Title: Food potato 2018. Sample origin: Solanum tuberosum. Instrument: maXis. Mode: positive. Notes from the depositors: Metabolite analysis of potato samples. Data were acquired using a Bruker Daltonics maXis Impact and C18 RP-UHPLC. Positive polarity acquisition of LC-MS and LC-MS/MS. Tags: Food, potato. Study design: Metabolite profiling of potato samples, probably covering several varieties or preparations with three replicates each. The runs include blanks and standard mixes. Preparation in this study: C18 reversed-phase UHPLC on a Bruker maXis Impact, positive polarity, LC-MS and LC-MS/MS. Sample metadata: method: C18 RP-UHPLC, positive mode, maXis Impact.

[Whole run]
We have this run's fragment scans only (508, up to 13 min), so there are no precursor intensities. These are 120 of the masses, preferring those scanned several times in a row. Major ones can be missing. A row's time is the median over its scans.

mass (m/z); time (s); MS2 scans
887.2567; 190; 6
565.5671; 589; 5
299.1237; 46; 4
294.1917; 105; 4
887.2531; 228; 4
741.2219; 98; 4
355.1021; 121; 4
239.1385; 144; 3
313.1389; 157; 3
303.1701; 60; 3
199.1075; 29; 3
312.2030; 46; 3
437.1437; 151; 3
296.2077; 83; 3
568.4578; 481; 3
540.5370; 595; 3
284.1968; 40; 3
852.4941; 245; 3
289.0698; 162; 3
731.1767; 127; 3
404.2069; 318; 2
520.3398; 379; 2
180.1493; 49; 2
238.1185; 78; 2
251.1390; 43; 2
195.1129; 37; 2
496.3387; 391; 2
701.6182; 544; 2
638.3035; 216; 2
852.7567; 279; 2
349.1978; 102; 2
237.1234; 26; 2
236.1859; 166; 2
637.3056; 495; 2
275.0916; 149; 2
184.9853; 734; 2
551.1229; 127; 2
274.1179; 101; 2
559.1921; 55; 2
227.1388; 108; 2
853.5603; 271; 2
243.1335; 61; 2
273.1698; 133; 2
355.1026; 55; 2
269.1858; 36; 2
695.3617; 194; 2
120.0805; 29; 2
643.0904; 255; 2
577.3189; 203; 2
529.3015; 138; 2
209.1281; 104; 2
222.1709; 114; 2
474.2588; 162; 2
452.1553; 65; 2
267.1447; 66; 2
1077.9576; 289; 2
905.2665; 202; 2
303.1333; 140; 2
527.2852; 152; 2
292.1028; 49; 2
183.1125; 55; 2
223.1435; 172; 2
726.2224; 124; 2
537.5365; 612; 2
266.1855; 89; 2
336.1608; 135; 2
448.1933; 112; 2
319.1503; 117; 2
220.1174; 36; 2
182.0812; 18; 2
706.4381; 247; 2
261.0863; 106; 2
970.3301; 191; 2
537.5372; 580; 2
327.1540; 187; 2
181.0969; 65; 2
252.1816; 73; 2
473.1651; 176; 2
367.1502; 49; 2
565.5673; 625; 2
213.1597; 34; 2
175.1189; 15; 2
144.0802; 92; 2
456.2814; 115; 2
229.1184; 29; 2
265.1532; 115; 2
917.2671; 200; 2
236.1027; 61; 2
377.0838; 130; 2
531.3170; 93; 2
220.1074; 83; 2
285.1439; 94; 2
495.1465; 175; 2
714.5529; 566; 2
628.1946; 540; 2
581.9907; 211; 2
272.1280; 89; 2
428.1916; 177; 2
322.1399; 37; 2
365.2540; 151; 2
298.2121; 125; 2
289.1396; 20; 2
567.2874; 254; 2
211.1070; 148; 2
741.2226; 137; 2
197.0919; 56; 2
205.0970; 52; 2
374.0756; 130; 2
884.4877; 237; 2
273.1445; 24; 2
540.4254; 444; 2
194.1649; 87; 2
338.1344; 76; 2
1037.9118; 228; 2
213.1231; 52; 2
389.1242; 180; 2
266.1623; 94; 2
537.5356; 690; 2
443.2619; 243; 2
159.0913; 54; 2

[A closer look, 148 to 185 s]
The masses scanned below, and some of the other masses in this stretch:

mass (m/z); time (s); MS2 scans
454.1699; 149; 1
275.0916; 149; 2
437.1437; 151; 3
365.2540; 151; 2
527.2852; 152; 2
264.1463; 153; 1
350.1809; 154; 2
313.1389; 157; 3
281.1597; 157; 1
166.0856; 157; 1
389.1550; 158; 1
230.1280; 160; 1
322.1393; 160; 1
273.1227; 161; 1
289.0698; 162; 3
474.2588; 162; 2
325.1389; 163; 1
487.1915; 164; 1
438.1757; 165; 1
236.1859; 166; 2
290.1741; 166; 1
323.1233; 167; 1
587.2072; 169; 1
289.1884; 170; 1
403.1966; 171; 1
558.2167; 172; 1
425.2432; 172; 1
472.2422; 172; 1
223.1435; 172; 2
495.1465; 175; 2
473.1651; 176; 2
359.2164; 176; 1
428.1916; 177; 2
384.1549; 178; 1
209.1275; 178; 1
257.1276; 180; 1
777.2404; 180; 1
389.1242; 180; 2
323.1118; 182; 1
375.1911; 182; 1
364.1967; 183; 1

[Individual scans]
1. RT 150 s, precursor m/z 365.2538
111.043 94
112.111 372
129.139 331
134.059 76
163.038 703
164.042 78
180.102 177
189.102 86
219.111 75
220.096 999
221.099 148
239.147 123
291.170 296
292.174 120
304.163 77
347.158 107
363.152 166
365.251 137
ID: Ion C19H33N4O3+, likely [M+H]+ of C19H32N4O3; structure open.
Peak formulas, by exact mass: m/z 365.251 precursor; m/z 291.170 C16H23N2O3+; m/z 220.096 C12H14NO3+; m/z 219.111 C12H15N2O2+; m/z 189.102 C11H13N2O+; m/z 180.102 C10H14NO2+; m/z 163.038 C9H7O3+; m/z 134.059 C8H8NO+; m/z 129.139 C7H17N2+; m/z 112.111 C7H14N+; m/z 111.043 C6H7O2+
Structure candidates for C19H32N4O3 [M+H]+, most likely first: 21% COC(=O)c1ccc(C(=O)NCCCNCCCCNCCCN)cc1; 15% NCCCNCCCCNCCCNC(=O)C=Cc1ccc(O)c(O)c1 (in silico); 64% not listed

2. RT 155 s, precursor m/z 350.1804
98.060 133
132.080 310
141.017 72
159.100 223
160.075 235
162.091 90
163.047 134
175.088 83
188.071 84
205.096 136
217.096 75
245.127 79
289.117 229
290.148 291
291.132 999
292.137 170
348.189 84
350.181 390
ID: Ion C16H24N5O4+, likely [M+H]+ of C16H23N5O4; structure open.
Peak formulas, by exact mass: m/z 350.181 precursor; m/z 291.132 C15H19N2O4+; m/z 290.148 C15H20N3O3+; m/z 289.117 C15H17N2O4+; m/z 245.127 C14H17N2O2+; m/z 217.096 C12H13N2O2+; m/z 205.096 C11H13N2O2+; m/z 162.091 C10H12NO+; m/z 160.075 C10H10NO+; m/z 159.100 C8H15O3+; m/z 141.017 C6H5O4+; m/z 132.080 C9H10N+; m/z 98.060 C5H8NO+

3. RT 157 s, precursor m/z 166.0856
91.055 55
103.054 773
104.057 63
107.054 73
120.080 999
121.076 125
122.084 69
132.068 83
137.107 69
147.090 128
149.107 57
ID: Best ion formula, uncertain: C9H12NO2+. Possibly formed in the source.
Peak formulas, by exact mass: m/z 120.080 C8H10N+; m/z 103.054 C8H7+; m/z 91.055 C7H7+

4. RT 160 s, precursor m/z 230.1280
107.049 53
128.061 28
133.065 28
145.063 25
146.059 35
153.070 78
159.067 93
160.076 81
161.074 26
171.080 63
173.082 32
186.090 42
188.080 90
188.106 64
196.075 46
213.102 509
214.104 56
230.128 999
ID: Composition C13H16N3O+; not identified further.
Peak formulas, by exact mass: m/z 230.128 precursor; m/z 213.102 C13H13N2O+; m/z 188.106 C12H14NO+; m/z 188.080 C10H10N3O+; m/z 186.090 C12H12NO+; m/z 171.080 C12H11O+; m/z 160.076 C10H10NO+; m/z 159.067 C10H9NO+•; m/z 153.070 C12H9+; m/z 146.059 C9H8NO+; m/z 145.063 C10H9O+; m/z 133.065 C9H9O+; m/z 107.049 C7H7O+

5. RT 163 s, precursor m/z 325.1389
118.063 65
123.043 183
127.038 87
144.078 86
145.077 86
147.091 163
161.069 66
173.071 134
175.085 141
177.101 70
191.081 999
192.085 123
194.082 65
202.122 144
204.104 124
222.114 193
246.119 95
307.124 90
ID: Tentatively Quinoxalinedione + 2Methyl +, Cc1cc2[nH]c(=O)c(=O)n(CC(O)C(O)C(O)CO)c2cc1C (C15H20N2O6, [M+H]+). This scan alone may not settle the call.
Peak formulas, by exact mass: m/z 202.122 C13H16NO+; m/z 191.081 C10H11N2O2+; m/z 177.101 C10H13N2O+; m/z 175.085 C10H11N2O+; m/z 173.071 C10H9N2O+; m/z 147.091 C9H11N2+; m/z 127.038 C6H7O3+; m/z 123.043 C7H7O2+
Structure candidates for C15H20N2O6 [M+H]+, most likely first: 68% Quinoxalinedione + 2Methyl +, Cc1cc2[nH]c(=O)c(=O)n(CC(O)C(O)C(O)CO)c2cc1C; 4% Cc1cc2[nH]c(=O)c(=O)[nH]c2c(CC(O)C(O)C(O)CO)c1C; 28% not listed

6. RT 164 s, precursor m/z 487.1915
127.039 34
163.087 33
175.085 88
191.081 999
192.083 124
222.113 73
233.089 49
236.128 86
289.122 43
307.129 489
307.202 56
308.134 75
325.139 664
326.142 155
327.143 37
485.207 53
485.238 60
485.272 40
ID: Ion C21H31N2O11+, likely [M+H]+ of C21H30N2O11; structure open.
Peak formulas, by exact mass: m/z 325.139 C15H21N2O6+; m/z 307.202 C17H27N2O3+; m/z 307.129 C15H19N2O5+; m/z 236.128 C13H18NO3+; m/z 222.113 C12H16NO3+; m/z 191.081 C10H11N2O2+; m/z 175.085 C10H11N2O+

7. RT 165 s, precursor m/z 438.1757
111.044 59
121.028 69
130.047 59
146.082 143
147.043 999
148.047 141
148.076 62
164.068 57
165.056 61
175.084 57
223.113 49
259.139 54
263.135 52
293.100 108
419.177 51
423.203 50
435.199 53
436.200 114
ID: Ion C21H28NO9+, likely [M+NH4]+ of C21H24O9; structure open.
Peak formulas, by exact mass: m/z 293.100 C15H17O6+; m/z 147.043 C9H7O2+; m/z 121.028 C7H5O2+; m/z 111.044 C6H7O2+

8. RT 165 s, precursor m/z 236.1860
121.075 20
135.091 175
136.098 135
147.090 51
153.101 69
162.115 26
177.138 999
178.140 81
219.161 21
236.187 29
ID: Ion C12H22N5+, likely [M+H]+ of C12H21N5; structure open.
Peak formulas, by exact mass: m/z 236.187 precursor; m/z 177.138 C11H17N2+; m/z 136.098 C8H12N2+•; m/z 135.091 C8H11N2+

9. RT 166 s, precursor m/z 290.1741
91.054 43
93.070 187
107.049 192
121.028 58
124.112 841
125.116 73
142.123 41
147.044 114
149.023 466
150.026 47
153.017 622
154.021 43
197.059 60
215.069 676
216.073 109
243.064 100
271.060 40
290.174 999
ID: Low-mass fragments fit 124.112 C8H14N+, 93.070 C7H9+, 91.054 C7H7+.

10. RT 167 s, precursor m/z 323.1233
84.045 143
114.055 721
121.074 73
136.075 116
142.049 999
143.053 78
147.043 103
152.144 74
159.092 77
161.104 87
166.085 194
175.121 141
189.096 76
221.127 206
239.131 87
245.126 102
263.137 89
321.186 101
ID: Best ion formula, uncertain: C15H19N2O6+.
Peak formulas, by exact mass: m/z 245.126 C14H17N2O2+; m/z 221.127 C12H17N2O2+; m/z 166.085 C9H12NO2+; m/z 159.092 C10H11N2+; m/z 147.043 C9H7O2+; m/z 142.049 C6H8NO3+; m/z 136.075 C8H10NO+; m/z 114.055 C5H8NO2+; m/z 84.045 C4H6NO+

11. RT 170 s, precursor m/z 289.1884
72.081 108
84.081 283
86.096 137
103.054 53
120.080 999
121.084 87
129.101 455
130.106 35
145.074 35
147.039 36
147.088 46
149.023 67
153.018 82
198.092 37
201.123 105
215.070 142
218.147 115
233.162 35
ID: Low-mass fragments fit 120.080 C8H10N+, 103.054 C8H7+, 86.096 C5H12N+, 84.081 C5H10N+, 72.081 C4H10N+. Possible markers: 120.080 (phenylalanine immonium), 84.081 (lysine or pipecolate immonium).

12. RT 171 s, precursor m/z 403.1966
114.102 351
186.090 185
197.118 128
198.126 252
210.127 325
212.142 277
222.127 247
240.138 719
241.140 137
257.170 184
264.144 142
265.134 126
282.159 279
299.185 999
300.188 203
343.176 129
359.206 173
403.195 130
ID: Precursor loses CO2 to 359.206, C2H4O2 to 343.176.

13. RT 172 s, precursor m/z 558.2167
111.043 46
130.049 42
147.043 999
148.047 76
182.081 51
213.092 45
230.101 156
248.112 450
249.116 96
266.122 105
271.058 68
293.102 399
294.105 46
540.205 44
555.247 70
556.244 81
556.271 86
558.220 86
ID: Ion C25H36NO13+, likely [M+H]+ of C25H35NO13; structure open.
Peak formulas, by exact mass: m/z 558.220 precursor; m/z 540.205 C25H34NO12+; m/z 293.102 C15H17O6+; m/z 271.058 C15H11O5+; m/z 266.122 C10H20NO7+; m/z 248.112 C10H18NO6+; m/z 230.101 C10H16NO5+; m/z 182.081 C9H12NO3+; m/z 147.043 C9H7O2+; m/z 130.049 C5H8NO3+; m/z 111.043 C6H7O2+

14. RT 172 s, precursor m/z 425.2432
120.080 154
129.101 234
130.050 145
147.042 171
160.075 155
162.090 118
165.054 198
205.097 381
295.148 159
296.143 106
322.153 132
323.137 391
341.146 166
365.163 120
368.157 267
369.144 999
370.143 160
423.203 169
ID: Low-mass fragments fit 130.050 C5H8NO3+, 120.080 C8H10N+. Possible markers: 120.080 (phenylalanine immonium).

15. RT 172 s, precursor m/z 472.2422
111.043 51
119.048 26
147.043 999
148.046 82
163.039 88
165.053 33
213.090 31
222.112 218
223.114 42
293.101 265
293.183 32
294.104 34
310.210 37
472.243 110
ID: Tentatively O=C(C=Cc1ccc(O)c(O)c1)NCCCCNCCCNC(=O)CCc1ccc(O)c(O)c1 (C25H33N3O6, [M+H]+).
Peak formulas, by exact mass: m/z 293.101 C15H17O6+; m/z 222.112 C12H16NO3+; m/z 163.039 C9H7O3+; m/z 147.043 C9H7O2+; m/z 111.043 C6H7O2+
Structure candidates for C25H33N3O6 [M+H]+, most likely first: 58% O=C(C=Cc1ccc(O)c(O)c1)NCCCCNCCCNC(=O)CCc1ccc(O)c(O)c1; 42% not listed

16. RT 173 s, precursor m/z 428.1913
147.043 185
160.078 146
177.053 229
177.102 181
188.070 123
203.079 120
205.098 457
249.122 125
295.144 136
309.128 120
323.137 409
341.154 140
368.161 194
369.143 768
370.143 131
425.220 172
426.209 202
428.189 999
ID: Unknown.

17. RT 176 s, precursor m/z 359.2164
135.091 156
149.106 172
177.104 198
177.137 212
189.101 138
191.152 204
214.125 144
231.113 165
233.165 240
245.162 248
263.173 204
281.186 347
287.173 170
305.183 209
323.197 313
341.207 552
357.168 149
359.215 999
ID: Best ion formula, uncertain: C17H31N2O6+. This scan alone may not settle the call.
Peak formulas, by exact mass: m/z 359.215 precursor; m/z 341.207 C17H29N2O5+; m/z 323.197 C17H27N2O4+; m/z 305.183 C17H25N2O3+; m/z 287.173 C17H23N2O2+; m/z 281.186 C15H25N2O3+; m/z 263.173 C15H23N2O2+; m/z 233.165 C14H21N2O+; m/z 189.101 C11H13N2O+; m/z 177.137 C11H17N2+; m/z 149.106 C9H13N2+; m/z 135.091 C8H11N2+

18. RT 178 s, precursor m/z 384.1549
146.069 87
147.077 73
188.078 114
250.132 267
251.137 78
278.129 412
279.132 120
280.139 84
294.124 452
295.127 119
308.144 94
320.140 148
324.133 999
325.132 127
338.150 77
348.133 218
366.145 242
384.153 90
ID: Best ion formula, uncertain: C20H22N3O5+.
Peak formulas, by exact mass: m/z 384.153 precursor; m/z 366.145 C20H20N3O4+; m/z 348.133 C20H18N3O3+; m/z 338.150 C19H20N3O3+; m/z 324.133 C18H18N3O3+; m/z 320.140 C19H18N3O2+; m/z 278.129 C17H16N3O+; m/z 250.132 C16H16N3+; m/z 147.077 C5H11N2O3+

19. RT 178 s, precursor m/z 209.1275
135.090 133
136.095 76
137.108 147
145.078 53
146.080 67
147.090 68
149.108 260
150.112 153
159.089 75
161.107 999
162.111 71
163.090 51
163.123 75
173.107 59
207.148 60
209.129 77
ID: Best ion formula, uncertain: C11H17N2O2+. Possibly formed in the source.
Peak formulas, by exact mass: m/z 209.129 precursor; m/z 173.107 C11H13N2+; m/z 163.123 C10H15N2+; m/z 161.107 C10H13N2+; m/z 149.108 C9H13N2+; m/z 147.090 C9H11N2+; m/z 135.090 C8H11N2+

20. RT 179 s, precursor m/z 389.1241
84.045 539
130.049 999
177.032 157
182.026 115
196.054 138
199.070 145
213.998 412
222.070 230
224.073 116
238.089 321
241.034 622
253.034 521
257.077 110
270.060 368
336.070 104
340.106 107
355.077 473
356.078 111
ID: Low-mass fragments fit 130.049 C5H8NO3+, 84.045 C4H6NO+. Possible markers: 84.045 (glutamate or glutamine fragment).

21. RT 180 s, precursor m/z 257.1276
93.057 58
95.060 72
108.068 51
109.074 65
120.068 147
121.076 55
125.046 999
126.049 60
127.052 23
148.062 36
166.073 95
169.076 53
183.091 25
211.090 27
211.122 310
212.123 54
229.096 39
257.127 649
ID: Composition C15H17N2O2+; not identified further.
Peak formulas, by exact mass: m/z 257.127 precursor; m/z 211.122 C14H15N2+; m/z 169.076 C11H9N2+; m/z 125.046 C6H7NO2+•; m/z 121.076 C7H9N2+; m/z 120.068 C7H8N2+•; m/z 95.060 C5H7N2+

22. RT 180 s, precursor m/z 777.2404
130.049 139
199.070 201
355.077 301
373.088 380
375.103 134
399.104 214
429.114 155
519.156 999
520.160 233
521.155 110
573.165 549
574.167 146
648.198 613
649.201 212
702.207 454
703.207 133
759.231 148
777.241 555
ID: Precursor loses C2H5NO2 to 702.207, C5H7NO3 to 648.198. Low-mass fragments fit 130.049 C5H8NO3+.

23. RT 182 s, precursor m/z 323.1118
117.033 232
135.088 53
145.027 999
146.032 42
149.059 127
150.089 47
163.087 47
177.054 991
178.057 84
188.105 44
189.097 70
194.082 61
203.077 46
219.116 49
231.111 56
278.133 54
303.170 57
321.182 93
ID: Ion C16H19O7+, likely [M+H]+ of C16H18O7; structure open. This scan alone may not settle the call.
Peak formulas, by exact mass: m/z 177.054 C10H9O3+; m/z 149.059 C9H9O2+; m/z 117.033 C8H5O+

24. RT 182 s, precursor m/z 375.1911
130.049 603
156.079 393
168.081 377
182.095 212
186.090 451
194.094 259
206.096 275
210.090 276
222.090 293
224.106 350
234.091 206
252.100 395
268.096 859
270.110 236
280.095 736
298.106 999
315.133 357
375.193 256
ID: Ion C20H27N2O5+, likely [M+H]+ of C20H26N2O5; structure open.
Peak formulas, by exact mass: m/z 375.193 precursor; m/z 315.133 C17H19N2O4+; m/z 298.106 C17H16NO4+; m/z 280.095 C17H14NO3+; m/z 270.110 C16H16NO3+; m/z 224.106 C15H14NO+; m/z 210.090 C14H12NO+; m/z 206.096 C15H12N+; m/z 194.094 C11H14O3+•; m/z 182.095 C13H12N+; m/z 168.081 C12H10N+; m/z 130.049 C5H8NO3+

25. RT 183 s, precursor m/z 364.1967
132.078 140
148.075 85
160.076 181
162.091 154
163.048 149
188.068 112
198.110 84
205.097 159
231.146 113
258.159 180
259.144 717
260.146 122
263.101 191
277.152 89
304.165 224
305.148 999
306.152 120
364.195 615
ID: Ion C17H26N5O4+, likely [M+H]+ of C17H25N5O4; structure open.
Peak formulas, by exact mass: m/z 364.195 precursor; m/z 305.148 C16H21N2O4+; m/z 304.165 C16H22N3O3+; m/z 263.101 C13H15N2O4+; m/z 259.144 C15H19N2O2+; m/z 258.159 C15H20N3O+; m/z 205.097 C11H13N2O2+; m/z 188.068 C9H8N4O+•; m/z 163.048 C6H5N5O+•; m/z 162.091 C10H12NO+; m/z 148.075 C9H10NO+

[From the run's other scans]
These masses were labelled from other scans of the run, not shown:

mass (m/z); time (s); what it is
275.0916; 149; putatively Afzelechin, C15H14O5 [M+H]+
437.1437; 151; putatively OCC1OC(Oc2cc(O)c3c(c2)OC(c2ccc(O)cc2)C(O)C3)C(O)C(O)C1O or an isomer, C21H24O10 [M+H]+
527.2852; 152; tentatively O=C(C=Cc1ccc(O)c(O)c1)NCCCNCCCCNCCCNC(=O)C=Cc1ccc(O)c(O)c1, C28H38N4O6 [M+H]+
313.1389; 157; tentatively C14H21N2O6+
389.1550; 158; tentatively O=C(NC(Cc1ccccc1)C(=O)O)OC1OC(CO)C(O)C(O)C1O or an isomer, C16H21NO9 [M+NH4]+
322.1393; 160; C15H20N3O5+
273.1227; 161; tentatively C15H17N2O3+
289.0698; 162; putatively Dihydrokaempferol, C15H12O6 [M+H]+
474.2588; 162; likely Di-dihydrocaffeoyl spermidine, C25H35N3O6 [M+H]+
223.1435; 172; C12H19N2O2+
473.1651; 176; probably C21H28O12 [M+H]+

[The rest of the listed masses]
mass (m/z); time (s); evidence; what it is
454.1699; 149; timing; probably [M+NH4]+ of the molecule that gives 437.1437 (C21H24O10)
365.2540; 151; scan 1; probably C19H32N4O3 [M+H]+
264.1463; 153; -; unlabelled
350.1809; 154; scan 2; probably C16H23N5O4 [M+H]+
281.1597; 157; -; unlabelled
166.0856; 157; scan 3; tentatively C9H12NO2+
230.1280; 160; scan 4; C13H16N3O+
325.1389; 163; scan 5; tentatively Quinoxalinedione + 2Methyl +, C15H20N2O6 [M+H]+
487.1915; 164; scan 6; probably C21H30N2O11 [M+H]+
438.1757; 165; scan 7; probably C21H24O9 [M+NH4]+
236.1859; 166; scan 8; probably C12H21N5 [M+H]+
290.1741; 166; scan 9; unlabelled
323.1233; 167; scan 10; tentatively C15H19N2O6+
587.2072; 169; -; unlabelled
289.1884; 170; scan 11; unlabelled
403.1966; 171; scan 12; unlabelled
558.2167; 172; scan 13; probably C25H35NO13 [M+H]+
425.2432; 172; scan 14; unlabelled
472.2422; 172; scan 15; tentatively O=C(C=Cc1ccc(O)c(O)c1)NCCCCNCCCNC(=O)CCc1ccc(O)c(O)c1, C25H33N3O6 [M+H]+
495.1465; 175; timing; probably [M+Na]+ of the molecule that gives 473.1651 (C21H28O12)
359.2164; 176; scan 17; tentatively C17H31N2O6+
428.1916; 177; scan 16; unlabelled
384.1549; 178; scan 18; tentatively C20H22N3O5+
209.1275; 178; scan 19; tentatively C11H17N2O2+
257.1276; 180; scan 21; C15H17N2O2+
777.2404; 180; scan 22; unlabelled
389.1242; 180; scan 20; unlabelled
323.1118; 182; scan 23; probably C16H18O7 [M+H]+
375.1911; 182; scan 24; probably C20H26N2O5 [M+H]+
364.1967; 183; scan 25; probably C17H25N5O4 [M+H]+

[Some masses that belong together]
- At 151 s, 2 masses probably come from one molecule, putatively OCC1OC(Oc2cc(O)c3c(c2)OC(c2ccc(O)cc2)C(O)C3)C(O)C(O)C1O or an isomer (C21H24O10): 437.1437 [M+H]+ and 454.1699 [M+NH4]+.
- At 176 s, 2 masses probably come from one molecule, C21H28O12: 473.1651 [M+H]+ and 495.1465 [M+Na]+.